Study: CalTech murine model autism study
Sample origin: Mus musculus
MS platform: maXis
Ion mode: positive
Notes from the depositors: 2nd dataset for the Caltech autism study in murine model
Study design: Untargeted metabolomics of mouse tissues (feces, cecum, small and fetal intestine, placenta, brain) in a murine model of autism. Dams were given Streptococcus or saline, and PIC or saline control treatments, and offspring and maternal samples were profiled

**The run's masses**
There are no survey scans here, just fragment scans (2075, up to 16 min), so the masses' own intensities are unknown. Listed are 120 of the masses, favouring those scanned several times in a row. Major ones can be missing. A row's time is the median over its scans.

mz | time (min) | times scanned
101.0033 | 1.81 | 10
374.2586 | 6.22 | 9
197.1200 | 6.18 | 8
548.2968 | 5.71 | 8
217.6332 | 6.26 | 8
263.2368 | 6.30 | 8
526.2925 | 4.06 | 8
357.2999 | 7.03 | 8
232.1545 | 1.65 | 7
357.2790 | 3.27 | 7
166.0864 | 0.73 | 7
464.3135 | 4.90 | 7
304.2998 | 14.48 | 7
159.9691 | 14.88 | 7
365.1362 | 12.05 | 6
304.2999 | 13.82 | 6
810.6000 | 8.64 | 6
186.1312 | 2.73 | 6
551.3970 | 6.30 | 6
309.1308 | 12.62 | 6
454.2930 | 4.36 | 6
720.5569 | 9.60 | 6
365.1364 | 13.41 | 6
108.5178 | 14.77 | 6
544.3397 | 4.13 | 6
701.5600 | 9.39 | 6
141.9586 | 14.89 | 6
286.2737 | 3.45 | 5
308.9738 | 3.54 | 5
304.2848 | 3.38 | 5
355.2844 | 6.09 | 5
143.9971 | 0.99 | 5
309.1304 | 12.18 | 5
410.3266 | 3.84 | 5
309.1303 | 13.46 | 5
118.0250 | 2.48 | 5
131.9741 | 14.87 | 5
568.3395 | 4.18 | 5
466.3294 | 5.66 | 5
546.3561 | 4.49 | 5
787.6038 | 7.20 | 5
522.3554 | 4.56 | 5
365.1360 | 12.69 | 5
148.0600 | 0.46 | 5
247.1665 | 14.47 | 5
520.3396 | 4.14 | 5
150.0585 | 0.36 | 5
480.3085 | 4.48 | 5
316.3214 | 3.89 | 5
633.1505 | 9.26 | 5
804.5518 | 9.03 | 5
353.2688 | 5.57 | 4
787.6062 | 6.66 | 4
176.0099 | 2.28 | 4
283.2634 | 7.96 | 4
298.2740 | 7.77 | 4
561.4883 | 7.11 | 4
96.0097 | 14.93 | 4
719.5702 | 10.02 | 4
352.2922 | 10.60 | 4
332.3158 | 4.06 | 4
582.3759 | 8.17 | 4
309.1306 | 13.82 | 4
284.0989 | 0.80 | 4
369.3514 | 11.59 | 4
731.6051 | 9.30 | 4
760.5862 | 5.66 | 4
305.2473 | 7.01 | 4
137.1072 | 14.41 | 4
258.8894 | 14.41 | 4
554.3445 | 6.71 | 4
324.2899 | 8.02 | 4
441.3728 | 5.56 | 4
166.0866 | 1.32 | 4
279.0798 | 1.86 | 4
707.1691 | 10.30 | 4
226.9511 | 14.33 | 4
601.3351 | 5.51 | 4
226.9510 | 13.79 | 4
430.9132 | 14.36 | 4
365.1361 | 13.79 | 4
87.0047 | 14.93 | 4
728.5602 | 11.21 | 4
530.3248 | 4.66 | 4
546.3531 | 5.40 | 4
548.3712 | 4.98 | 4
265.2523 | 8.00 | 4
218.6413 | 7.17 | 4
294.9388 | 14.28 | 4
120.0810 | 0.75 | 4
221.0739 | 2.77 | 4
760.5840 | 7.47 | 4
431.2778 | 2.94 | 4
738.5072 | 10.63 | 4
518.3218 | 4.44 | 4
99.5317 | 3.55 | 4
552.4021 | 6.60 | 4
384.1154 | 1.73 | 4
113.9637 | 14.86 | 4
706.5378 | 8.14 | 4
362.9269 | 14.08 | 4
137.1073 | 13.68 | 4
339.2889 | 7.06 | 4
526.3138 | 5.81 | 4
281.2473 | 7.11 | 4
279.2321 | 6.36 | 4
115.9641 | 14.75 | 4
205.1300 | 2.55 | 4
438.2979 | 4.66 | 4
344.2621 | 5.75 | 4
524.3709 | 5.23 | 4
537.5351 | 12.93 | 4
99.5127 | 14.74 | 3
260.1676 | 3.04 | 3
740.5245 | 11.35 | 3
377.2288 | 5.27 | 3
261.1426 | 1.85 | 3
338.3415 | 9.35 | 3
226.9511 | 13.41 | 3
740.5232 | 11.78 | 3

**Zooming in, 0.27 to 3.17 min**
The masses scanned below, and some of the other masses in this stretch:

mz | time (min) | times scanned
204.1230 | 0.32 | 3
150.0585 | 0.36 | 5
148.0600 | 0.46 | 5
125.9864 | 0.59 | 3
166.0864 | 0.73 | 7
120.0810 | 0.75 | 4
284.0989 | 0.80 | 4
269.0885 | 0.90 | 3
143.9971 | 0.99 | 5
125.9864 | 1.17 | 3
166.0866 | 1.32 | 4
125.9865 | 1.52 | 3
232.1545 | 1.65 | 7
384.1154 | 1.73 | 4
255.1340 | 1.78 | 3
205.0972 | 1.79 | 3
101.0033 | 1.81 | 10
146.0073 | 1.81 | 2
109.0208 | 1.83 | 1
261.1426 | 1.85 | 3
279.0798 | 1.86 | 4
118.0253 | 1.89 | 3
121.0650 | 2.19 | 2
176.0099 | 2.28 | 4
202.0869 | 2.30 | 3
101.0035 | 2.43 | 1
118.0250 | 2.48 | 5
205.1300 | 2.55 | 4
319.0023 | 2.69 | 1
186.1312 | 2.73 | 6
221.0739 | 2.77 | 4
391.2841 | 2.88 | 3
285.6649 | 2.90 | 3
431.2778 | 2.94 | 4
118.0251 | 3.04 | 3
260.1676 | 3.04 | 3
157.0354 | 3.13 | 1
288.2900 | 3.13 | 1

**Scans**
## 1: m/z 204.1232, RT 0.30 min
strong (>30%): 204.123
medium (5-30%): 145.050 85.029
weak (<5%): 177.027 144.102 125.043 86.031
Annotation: The ion is C9H18NO4+. Likely class: Carboxylic acids and derivatives.
Peak formulas, by exact mass: 204.123: C9H18NO4+ precursor | 145.050: C6H9O4+ loss of C3H9N | 144.102: C7H14NO2+ loss of C2H4O2 | 85.029: C4H5O2+ loss of C5H13NO2

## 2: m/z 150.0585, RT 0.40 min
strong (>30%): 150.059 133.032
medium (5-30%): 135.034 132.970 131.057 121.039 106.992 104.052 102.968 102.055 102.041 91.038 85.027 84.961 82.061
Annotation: Ion C5H12NO2S+, likely [M+H]+ of C5H11NO2S; structure open.
Peak formulas, by exact mass: 150.059: C5H12NO2S+ precursor | 133.032: C5H9O2S+ loss of NH3 | 104.052: C4H10NS+ loss of CH2O2 | 102.055: C4H8NO2+ loss of CH4S
Structure candidates for C5H11NO2S [M+H]+, most likely first: Methionine, CSCCC(N)C(=O)O (0.33) | not listed (0.67)

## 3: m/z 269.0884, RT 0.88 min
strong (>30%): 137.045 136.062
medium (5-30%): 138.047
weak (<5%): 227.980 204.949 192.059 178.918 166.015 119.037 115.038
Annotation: [M+H]+ of C10H12N4O5: Inosine, O=c1nc[nH]c2c1ncn2C1OC(CO)C(O)C1O. Likely class: Purine nucleosides.
Structure candidates for C10H12N4O5 [M+H]+, most likely first: Inosine, O=c1nc[nH]c2c1ncn2C1OC(CO)C(O)C1O (0.91) | not listed (0.09)

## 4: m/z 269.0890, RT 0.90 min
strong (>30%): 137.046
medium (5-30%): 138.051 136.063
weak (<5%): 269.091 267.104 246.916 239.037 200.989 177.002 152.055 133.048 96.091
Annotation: [M+H]+ of C10H12N4O5: Inosine, O=c1nc[nH]c2c1ncn2C1OC(CO)C(O)C1O. Likely class: Purine nucleosides.
Peak formulas, by exact mass: 269.091: C10H13N4O5+ precursor | 137.046: C5H5N4O+ from *n1cnc2c(=O)nc[nH]c21 | 136.063: C7H8N2O+•
Structure candidates for C10H12N4O5 [M+H]+, most likely first: Inosine, O=c1nc[nH]c2c1ncn2C1OC(CO)C(O)C1O (0.91) | not listed (0.09)

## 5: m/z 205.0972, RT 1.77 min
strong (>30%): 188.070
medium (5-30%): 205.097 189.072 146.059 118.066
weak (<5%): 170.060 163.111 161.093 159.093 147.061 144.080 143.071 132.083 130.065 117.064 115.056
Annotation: Tryptophan, C11H12N2O2, [M+H]+, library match (level 2). SMILES NC(Cc1c[nH]c2ccccc12)C(=O)O Alternative with the same formula: O=C(O)CNCc1c[nH]c2ccccc12. Compound class: Indoles and derivatives.
Peak formulas, by exact mass: 205.097: C11H13N2O2+ precursor | 188.070: C11H10NO2+ loss of NH3 | 170.060: C11H8NO+ loss of H2O + NH3 | 146.059: C9H8NO+ loss of C2H5NO | 144.080: C10H10N+ loss of CH3NO2 | 118.066: C8H8N+ loss of C3H5NO2

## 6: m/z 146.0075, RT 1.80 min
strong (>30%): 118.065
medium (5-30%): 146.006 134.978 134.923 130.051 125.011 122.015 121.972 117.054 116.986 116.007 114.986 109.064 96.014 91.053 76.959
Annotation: No formula scored well. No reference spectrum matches.

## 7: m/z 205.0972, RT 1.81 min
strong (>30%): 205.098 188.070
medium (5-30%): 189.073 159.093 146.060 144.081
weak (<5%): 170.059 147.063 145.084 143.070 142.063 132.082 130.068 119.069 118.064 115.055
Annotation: C11H12N2O2, seen as [M+H]+. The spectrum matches Tryptophan, NC(Cc1c[nH]c2ccccc12)C(=O)O (MSI level 2). Ambiguous: O=C(O)CNCc1c[nH]c2ccccc12 fits too. (Organoheterocyclic compounds > Indoles and derivatives).
Peak formulas, by exact mass: 205.098: C11H13N2O2+ precursor | 188.070: C11H10NO2+ loss of NH3 | 170.059: C11H8NO+ loss of H2O + NH3 | 146.060: C9H8NO+ loss of C2H5NO | 144.081: C10H10N+ loss of CH3NO2 | 132.082: C9H10N+ loss of C2H3NO2 | 118.064: C8H8N+ loss of C3H5NO2

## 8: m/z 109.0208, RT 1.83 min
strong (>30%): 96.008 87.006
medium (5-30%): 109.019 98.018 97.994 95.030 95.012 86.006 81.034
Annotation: No formula scored well. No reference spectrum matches.

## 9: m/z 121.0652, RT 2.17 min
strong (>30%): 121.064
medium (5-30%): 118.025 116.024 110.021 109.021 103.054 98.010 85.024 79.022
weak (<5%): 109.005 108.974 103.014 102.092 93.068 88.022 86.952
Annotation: Tentative composition C8H9O+. This scan alone may not settle the call.

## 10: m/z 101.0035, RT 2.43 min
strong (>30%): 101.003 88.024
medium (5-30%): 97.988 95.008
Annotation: Tentative composition C2H6NaOS+. May be an in-source fragment.

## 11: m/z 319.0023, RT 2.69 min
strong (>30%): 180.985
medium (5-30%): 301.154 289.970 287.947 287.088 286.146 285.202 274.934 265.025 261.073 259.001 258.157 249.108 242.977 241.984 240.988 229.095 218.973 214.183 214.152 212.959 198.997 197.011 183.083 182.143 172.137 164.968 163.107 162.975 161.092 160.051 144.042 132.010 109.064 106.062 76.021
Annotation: No formula scored well. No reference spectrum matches.

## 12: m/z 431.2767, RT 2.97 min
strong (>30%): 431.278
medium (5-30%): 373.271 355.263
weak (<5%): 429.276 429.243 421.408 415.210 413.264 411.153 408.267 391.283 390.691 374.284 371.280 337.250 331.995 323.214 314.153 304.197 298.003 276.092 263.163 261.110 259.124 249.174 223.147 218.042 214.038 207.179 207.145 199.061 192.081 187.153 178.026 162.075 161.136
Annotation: Tentative composition C24H40NaO5+.

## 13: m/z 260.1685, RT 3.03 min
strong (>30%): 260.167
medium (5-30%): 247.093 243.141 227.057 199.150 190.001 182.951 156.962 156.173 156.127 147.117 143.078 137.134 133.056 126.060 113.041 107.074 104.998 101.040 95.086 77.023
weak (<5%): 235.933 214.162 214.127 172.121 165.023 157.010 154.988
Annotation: Tentative composition C13H26NO2S+. This scan alone may not settle the call.

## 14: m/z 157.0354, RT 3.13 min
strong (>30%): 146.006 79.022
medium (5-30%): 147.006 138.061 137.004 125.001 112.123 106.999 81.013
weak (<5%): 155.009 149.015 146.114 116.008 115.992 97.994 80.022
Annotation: The ion is C4H13O2S2+. This scan alone may not settle the call.
Peak formulas, by exact mass: 106.999: C3H7S2+ | 79.022: C2H7OS+ loss of C2H6OS

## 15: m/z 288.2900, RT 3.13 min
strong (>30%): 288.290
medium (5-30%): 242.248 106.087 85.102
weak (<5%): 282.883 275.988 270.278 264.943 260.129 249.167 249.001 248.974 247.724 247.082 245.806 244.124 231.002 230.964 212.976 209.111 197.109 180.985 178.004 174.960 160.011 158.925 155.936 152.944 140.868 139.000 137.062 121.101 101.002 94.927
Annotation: Tentative composition C17H38NO2+.

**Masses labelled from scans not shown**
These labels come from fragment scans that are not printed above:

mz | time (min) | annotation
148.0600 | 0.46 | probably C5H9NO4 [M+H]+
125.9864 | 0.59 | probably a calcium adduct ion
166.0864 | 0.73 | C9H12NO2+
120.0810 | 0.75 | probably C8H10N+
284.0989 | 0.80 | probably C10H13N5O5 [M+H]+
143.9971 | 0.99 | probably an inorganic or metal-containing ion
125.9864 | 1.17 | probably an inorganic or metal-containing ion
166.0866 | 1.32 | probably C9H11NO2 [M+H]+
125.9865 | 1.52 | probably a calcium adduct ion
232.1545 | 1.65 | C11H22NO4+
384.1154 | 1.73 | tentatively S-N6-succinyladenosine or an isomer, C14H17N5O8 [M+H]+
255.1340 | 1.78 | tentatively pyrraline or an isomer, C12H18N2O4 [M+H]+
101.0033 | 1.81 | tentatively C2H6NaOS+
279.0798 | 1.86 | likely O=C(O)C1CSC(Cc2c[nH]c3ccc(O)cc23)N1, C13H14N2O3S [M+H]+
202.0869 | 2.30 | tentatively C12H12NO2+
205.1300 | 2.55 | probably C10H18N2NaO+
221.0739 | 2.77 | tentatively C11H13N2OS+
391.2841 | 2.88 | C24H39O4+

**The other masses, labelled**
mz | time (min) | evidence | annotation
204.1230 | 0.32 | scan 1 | C9H18NO4+
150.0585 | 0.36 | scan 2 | probably C5H11NO2S [M+H]+
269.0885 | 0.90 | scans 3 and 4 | Inosine, C10H12N4O5 [M+H]+
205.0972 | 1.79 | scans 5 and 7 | putatively Tryptophan or an isomer, C11H12N2O2 [M+H]+
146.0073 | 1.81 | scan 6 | unlabelled
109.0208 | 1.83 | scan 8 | unlabelled
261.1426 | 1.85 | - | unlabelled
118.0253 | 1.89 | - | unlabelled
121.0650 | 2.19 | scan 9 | tentatively C8H9O+
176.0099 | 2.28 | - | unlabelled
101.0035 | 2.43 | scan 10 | tentatively C2H6NaOS+
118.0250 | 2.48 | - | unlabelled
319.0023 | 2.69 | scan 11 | unlabelled
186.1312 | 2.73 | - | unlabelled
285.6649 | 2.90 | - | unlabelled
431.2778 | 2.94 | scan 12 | tentatively C24H40NaO5+
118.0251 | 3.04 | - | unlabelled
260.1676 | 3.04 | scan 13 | tentatively C13H26NO2S+
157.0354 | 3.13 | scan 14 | probably C4H13O2S2+
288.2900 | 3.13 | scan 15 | tentatively C17H38NO2+